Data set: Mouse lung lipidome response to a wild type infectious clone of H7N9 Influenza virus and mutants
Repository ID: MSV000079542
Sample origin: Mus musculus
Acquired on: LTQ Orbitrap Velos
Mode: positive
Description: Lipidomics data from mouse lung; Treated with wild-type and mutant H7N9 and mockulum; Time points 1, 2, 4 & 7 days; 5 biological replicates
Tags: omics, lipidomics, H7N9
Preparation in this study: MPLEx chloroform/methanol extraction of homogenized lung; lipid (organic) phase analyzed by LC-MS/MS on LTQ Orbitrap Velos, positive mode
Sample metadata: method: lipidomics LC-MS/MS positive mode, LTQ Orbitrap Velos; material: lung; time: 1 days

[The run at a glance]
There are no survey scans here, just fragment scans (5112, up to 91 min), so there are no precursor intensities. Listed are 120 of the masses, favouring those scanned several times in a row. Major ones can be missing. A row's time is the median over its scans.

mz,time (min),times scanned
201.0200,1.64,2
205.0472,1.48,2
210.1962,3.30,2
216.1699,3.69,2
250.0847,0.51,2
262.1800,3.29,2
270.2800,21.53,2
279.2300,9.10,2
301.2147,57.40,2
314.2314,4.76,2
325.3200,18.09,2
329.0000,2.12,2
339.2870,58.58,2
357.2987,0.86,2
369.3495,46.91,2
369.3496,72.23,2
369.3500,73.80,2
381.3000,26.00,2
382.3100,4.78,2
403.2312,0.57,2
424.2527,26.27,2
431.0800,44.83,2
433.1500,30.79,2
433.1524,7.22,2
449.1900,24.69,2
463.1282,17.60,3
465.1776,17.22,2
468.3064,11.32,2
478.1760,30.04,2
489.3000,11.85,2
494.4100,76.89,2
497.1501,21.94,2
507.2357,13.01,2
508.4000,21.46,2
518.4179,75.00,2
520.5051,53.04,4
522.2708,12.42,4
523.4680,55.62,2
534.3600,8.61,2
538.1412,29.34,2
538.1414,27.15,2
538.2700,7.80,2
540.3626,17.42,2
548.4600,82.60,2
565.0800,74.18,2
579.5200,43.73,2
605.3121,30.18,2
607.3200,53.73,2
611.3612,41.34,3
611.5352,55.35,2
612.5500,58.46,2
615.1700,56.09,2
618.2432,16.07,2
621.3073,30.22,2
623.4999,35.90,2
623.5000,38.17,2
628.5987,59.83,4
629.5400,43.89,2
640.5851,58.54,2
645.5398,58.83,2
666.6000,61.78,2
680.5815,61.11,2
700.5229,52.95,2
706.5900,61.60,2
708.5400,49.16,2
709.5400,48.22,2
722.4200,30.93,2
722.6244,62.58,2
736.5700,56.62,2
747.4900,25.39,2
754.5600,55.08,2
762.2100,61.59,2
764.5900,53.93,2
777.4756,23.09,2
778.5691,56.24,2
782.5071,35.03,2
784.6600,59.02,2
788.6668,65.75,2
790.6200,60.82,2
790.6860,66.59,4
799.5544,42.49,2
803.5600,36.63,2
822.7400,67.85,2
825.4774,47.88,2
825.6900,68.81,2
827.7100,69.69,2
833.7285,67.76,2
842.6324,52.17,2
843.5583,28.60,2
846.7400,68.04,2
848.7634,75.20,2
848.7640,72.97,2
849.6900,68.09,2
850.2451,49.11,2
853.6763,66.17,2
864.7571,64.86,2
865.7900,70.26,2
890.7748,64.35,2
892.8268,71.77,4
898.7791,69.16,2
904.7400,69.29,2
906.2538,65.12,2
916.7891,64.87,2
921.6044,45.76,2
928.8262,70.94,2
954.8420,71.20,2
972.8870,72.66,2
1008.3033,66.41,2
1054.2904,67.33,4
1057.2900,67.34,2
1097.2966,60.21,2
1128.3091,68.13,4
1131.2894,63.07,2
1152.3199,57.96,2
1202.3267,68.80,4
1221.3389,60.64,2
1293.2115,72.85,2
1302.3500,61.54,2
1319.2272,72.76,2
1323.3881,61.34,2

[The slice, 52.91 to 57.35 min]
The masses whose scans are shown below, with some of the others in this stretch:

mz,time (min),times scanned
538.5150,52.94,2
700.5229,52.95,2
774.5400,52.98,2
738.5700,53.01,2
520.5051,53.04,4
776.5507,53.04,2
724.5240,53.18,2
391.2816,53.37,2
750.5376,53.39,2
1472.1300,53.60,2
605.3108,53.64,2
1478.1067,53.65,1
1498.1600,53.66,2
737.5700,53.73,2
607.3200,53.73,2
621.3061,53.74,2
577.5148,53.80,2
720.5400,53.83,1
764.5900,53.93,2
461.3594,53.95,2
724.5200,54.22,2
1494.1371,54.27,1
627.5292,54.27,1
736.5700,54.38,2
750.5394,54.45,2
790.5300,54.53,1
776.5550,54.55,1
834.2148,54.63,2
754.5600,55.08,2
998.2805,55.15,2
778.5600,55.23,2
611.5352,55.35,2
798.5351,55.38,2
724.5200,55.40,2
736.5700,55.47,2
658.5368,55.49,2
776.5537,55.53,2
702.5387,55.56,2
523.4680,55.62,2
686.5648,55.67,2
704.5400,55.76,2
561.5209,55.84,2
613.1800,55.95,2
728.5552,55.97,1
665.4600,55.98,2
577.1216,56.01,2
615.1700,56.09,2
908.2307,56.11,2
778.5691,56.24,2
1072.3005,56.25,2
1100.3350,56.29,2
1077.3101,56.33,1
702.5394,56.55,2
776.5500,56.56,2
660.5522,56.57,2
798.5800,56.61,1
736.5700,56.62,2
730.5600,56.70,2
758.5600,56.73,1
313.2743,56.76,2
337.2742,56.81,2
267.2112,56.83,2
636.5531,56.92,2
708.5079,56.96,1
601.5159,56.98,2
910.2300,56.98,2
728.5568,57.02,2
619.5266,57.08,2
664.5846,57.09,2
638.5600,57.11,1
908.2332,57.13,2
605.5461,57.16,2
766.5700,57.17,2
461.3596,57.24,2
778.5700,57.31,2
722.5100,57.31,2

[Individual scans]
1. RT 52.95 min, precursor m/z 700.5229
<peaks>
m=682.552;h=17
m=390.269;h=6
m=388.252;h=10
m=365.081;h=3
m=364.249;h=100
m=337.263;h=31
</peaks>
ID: Ion formula C39H75NO7P+; adduct and structure open. A better scan would help confirm this.

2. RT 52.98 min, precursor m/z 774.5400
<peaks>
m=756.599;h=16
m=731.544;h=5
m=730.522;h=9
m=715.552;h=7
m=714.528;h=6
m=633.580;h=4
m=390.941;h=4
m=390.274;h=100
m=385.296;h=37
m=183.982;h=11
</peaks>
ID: Ion formula C45H77NO7P+; adduct and structure open. A better scan would help confirm this.
Annotated peaks: 385.296 C25H39NO2+• | 390.274 C20H41NO4P+

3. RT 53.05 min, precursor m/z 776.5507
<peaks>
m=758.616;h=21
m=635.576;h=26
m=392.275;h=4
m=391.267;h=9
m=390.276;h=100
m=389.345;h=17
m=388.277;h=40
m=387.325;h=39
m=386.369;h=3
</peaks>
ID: Ion formula probably C45H79NO7P+. A better scan would help confirm this.
Annotated peaks: 387.325 C26H43O2+ | 635.576 C44H75O2+ loss of CH4NO5P

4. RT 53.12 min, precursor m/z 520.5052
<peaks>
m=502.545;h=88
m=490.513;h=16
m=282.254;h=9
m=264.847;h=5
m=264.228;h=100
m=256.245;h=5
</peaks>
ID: Ion formula probably C34H66NO2+. A better scan would help confirm this. Much of the strong signal is not assigned to this ion.

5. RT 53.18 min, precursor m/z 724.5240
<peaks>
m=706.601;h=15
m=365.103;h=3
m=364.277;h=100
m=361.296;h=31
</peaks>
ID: Ion formula probably C41H75NO7P+. A better scan would help confirm this.

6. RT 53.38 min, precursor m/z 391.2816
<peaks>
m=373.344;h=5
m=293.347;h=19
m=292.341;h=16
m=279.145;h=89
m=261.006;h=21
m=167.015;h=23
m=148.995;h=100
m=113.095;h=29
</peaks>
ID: Ion formula probably C24H39O4+. Much of the strong signal is not assigned to this ion.

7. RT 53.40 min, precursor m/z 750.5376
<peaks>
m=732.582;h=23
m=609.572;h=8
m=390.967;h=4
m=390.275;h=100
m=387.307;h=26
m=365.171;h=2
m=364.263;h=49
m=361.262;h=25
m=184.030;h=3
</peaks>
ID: Ion formula probably C43H77NO7P+.
Annotated peaks: 364.263 C25H34NO+ | 390.275 C20H41NO4P+

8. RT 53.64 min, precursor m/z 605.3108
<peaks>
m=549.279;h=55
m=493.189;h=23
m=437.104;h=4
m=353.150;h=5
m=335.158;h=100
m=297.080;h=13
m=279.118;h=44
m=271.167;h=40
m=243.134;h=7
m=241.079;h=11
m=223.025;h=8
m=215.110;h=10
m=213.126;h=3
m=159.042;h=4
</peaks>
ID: Ion formula C33H51O6P2+; adduct and structure open. A better scan would help confirm this.

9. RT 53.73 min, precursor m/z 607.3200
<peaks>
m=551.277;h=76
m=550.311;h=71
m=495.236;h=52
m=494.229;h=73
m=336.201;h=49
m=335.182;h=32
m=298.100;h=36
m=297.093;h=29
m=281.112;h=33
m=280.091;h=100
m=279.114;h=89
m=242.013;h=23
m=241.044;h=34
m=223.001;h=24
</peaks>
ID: Ion formula probably C33H51O6P2+. The selected precursor is its M+2 isotope peak.

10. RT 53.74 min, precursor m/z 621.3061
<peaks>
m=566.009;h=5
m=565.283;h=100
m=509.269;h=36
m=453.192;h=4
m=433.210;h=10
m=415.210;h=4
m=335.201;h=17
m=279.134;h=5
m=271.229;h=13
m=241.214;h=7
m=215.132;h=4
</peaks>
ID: C33H51O7P2+; most likely C33H50O7P2 as [M+H]+. No structure assigned. A better scan would help confirm this.
Ranked candidates for C33H50O7P2 [M+H]+: CC(C)(C)c1ccc(OP2OCC3(CO2)COP(=O)(Oc2ccc(C(C)(C)C)cc2C(C)(C)C)OC3)c(C(C)(C)C)c1, p=0.29 | CC(C)(C)c1ccc(OP2(=O)OCC3(CO2)COP(=O)(c2ccc(C(C)(C)C)cc2C(C)(C)C)OC3)c(C(C)(C)C)c1 (in silico), p=0.03 | none of these, p=0.68
Annotated peaks: 241.214 C15H29O2+ | 335.201 C23H27O2+ | 453.192 C23H35O5P2+ loss of C10H16O2 | 565.283 C30H47O6P2+ loss of C3H4O

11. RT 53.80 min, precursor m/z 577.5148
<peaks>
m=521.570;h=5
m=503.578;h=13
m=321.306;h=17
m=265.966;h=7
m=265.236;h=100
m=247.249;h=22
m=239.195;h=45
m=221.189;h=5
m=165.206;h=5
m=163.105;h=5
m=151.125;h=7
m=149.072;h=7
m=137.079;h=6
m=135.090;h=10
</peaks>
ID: Ion formula C37H69O4+; adduct and structure open. A better scan would help confirm this. Much of the strong signal is not assigned to this ion.

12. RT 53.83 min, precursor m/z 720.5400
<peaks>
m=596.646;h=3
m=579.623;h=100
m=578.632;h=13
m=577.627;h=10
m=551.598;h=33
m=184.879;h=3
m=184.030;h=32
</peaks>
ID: Ion formula probably C39H77NO8P+. The selected precursor is its M+2 isotope peak.

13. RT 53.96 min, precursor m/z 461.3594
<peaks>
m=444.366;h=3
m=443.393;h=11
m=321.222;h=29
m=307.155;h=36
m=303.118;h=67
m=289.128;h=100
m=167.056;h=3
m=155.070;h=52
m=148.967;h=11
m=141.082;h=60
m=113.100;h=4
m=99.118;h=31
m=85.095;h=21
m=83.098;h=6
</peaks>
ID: Ion formula probably C29H49O4+. A better scan would help confirm this. Much of the strong signal is not assigned to this ion.

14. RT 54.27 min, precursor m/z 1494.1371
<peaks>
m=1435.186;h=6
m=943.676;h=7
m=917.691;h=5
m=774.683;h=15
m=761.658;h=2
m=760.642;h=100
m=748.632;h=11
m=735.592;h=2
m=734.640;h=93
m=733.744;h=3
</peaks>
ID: Ion formula probably C80H164N2NaO16P2+. This ion alone may not settle the call. Much of the strong signal is not assigned to this ion.

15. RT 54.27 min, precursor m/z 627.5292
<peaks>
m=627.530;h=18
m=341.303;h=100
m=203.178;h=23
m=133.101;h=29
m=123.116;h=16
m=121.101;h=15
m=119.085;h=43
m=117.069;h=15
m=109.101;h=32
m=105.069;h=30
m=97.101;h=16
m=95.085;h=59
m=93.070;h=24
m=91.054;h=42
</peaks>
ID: Ion formula probably C41H71O4+.
Annotated peaks: 91.054 C7H7+ | 93.070 C7H9+ | 95.085 C7H11+ | 97.101 C7H13+ | 105.069 C8H9+ | 109.101 C8H13+ | 117.069 C9H9+ | 119.085 C9H11+ | 121.101 C9H13+ | 123.116 C9H15+ | 133.101 C10H13+ | 203.178 C15H23+ | 341.303 C21H41O3+ | 627.530 C41H71O4+ precursor

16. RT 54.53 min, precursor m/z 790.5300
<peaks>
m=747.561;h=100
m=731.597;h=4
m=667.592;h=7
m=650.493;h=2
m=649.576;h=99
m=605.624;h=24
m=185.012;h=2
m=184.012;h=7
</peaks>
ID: Ion formula probably C43H78NNaO8P+. A better scan would help confirm this.

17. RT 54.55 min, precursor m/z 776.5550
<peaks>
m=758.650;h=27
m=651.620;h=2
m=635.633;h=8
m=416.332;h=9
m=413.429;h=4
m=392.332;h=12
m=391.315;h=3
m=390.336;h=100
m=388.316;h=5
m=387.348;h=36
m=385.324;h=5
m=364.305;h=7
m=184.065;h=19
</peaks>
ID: Ion formula C45H79NO7P+; adduct and structure open. Class: Glycerophospholipids. A better scan would help confirm this.
Annotated peaks: 387.348 C26H45NO+• | 390.336 C25H44NO2+

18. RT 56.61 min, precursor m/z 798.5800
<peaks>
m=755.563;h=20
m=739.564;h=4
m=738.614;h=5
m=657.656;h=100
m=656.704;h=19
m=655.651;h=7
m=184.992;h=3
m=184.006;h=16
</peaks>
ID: Ion formula probably C45H83NO8P+. The selected precursor is its M+2 isotope peak.

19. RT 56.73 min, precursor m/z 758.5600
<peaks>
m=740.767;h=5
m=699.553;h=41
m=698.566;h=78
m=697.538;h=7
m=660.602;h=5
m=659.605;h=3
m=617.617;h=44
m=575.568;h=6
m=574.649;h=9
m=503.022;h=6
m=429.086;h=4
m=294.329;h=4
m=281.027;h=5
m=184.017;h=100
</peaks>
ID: Ion formula probably C40H82NNaO8P+. This ion alone may not settle the call.

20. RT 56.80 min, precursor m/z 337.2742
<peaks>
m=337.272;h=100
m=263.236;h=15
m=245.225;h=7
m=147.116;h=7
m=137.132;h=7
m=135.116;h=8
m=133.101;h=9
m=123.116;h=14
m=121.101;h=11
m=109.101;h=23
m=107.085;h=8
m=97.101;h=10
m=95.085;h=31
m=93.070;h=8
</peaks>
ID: Probably MG 18:2, C21H38O4, as [M+H-H2O]+.
Annotated peaks: 93.070 C7H9+ | 95.085 C7H11+ | 97.101 C7H13+ | 107.085 C8H11+ | 109.101 C8H13+ | 121.101 C9H13+ | 123.116 C9H15+ | 133.101 C10H13+ | 135.116 C10H15+ | 137.132 C10H17+ | 147.116 C11H15+ loss of C10H22O3 | 245.225 C18H29+ loss of C3H8O3 | 263.236 C18H31O+ loss of C3H6O2 | 337.272 C21H37O3+ precursor

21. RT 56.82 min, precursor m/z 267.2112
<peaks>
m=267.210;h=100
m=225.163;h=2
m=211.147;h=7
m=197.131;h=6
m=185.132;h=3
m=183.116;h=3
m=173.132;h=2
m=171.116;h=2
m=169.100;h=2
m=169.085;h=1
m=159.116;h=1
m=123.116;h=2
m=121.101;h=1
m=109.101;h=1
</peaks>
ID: By mass alone: 173.132 C13H17+, 171.116 C13H15+, 169.100 C13H13+, 159.116 C12H15+, 123.116 C9H15+, 121.101 C9H13+, 109.101 C8H13+.

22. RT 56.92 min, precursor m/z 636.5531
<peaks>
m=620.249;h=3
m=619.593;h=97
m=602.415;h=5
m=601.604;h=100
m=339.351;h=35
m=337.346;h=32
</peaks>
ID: Ion formula C39H74NO5+; adduct and structure open. A better scan would help confirm this. Much of the strong signal is not assigned to this ion.

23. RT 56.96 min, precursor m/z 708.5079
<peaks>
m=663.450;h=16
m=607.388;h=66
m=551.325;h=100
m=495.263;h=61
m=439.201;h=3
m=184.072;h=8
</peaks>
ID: Precursor loses C2H7N to 663.450. Candidate ion formulas, none certain: C44H71NO4P+, score 0.10.

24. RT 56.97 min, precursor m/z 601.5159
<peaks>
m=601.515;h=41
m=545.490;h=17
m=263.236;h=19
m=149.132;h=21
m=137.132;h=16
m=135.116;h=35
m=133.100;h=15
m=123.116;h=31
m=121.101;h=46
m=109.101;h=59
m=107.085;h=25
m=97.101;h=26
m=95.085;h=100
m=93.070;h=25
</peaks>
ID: Ion formula probably C39H69O4+.
Annotated peaks: 93.070 C7H9+ | 95.085 C7H11+ | 97.101 C7H13+ | 107.085 C8H11+ | 109.101 C8H13+ | 121.101 C9H13+ | 123.116 C9H15+ | 133.100 C10H13+ | 135.116 C10H15+ | 137.132 C10H17+ | 149.132 C11H17+ | 263.236 C18H31O+ | 545.490 C36H65O3+ loss of C3H4O | 601.515 C39H69O4+ precursor

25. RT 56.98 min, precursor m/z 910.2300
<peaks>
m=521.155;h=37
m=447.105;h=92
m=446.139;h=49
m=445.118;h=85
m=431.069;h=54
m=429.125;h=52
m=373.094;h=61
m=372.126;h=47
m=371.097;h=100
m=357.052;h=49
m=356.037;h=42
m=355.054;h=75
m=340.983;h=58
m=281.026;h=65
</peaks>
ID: Likely siloxane background ion. A better scan would help confirm this.

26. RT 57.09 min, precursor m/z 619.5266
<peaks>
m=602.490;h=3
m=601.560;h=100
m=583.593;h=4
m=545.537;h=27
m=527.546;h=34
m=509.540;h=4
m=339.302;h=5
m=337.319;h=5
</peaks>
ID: Ion formula C39H71O5+; adduct and structure open. A better scan would help confirm this. Much of the strong signal is not assigned to this ion.

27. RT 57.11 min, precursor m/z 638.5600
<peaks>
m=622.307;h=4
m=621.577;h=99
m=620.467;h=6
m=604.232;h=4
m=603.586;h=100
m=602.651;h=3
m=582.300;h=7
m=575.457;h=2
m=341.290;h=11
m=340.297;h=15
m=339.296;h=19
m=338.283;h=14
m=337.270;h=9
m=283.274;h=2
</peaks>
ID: Likely inorganic or metal-containing ion.

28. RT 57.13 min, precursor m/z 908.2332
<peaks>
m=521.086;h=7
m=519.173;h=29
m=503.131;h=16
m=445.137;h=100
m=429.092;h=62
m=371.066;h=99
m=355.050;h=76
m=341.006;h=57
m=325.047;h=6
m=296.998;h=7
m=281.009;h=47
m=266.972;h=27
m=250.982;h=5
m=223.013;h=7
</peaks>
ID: Likely siloxane background ion. A better scan would help confirm this.

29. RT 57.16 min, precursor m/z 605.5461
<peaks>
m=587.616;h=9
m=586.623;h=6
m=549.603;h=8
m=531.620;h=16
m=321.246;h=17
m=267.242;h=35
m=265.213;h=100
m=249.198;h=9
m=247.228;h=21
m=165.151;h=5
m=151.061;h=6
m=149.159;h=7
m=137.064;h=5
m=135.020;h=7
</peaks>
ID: Ion formula C39H73O4+; adduct and structure open. A better scan would help confirm this. Much of the strong signal is not assigned to this ion.

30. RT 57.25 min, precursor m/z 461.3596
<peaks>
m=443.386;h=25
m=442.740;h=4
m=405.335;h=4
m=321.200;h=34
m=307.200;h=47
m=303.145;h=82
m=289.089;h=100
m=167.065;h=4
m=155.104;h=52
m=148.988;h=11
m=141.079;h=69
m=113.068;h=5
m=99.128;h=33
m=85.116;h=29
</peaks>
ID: Ion formula probably C29H49O4+. A better scan would help confirm this. Much of the strong signal is not assigned to this ion.

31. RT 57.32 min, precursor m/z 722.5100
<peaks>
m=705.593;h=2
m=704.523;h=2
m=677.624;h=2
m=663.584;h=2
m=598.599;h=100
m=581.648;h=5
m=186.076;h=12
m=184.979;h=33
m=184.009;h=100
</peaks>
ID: Ion formula probably C41H73NO7P+. A better scan would help confirm this.

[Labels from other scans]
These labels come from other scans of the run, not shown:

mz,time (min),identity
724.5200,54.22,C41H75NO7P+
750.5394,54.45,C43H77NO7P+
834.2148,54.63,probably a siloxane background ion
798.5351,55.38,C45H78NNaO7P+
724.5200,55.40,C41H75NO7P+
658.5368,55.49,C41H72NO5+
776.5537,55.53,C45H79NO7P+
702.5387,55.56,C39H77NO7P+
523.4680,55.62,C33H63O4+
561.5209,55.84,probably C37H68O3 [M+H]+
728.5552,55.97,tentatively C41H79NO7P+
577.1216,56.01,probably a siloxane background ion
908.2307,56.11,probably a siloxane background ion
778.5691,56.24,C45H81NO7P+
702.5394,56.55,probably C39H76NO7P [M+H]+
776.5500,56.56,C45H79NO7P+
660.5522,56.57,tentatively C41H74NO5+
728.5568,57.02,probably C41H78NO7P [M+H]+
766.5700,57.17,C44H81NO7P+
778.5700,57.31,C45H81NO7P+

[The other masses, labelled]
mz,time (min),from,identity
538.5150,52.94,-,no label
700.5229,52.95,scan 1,probably C39H75NO7P+
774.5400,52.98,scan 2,probably C45H77NO7P+
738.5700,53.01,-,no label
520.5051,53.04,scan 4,tentatively C34H66NO2+ (the spectrum may be mixed)
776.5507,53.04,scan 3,tentatively C45H79NO7P+
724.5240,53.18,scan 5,tentatively C41H75NO7P+
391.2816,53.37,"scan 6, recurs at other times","tentatively C24H39O4+ (the spectrum may be mixed) (perhaps background, or a peak's tail)"
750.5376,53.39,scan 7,tentatively C43H77NO7P+
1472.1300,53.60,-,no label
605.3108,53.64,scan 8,probably C33H51O6P2+
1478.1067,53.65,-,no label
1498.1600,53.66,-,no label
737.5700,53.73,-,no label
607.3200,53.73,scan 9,perhaps an isotope peak of C33H51O6P2+
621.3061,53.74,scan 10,probably C33H50O7P2 [M+H]+
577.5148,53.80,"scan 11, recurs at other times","probably C37H69O4+ (the spectrum may be mixed) (perhaps background, or a peak's tail)"
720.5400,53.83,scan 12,perhaps an isotope peak of C39H77NO8P+
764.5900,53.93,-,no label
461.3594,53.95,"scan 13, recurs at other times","tentatively C29H49O4+ (the spectrum may be mixed) (perhaps background, or a peak's tail)"
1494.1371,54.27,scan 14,tentatively C80H164N2NaO16P2+ (the spectrum may be mixed)
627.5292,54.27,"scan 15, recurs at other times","tentatively C41H71O4+ (perhaps background, or a peak's tail)"
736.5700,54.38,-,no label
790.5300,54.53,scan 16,tentatively C43H78NNaO8P+
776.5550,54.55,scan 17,probably C45H79NO7P+
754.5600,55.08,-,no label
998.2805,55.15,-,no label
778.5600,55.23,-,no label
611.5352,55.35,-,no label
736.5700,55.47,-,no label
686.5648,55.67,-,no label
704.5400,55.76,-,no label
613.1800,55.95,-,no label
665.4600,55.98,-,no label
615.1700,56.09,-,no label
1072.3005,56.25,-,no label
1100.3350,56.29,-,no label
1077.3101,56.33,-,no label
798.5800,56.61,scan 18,perhaps an isotope peak of C45H83NO8P+
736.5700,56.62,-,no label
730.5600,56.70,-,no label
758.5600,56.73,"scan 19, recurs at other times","tentatively C40H82NNaO8P+ (perhaps background, or a peak's tail)"
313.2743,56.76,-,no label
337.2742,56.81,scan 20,"likely MG 18:2, C21H38O4 [M+H-H2O]+"
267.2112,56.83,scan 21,no label
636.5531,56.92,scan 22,probably C39H74NO5+ (the spectrum may be mixed)
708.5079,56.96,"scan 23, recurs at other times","no label (perhaps background, or a peak's tail)"
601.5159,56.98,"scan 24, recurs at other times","tentatively C39H69O4+ (perhaps background, or a peak's tail)"
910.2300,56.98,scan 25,probably a siloxane background ion
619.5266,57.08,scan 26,probably C39H71O5+ (the spectrum may be mixed)
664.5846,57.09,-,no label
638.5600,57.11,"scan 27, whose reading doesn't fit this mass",no label
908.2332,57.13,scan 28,probably a siloxane background ion
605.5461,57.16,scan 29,probably C39H73O4+ (the spectrum may be mixed)
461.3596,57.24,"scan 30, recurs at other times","tentatively C29H49O4+ (the spectrum may be mixed) (perhaps background, or a peak's tail)"
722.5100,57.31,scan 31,tentatively C41H73NO7P+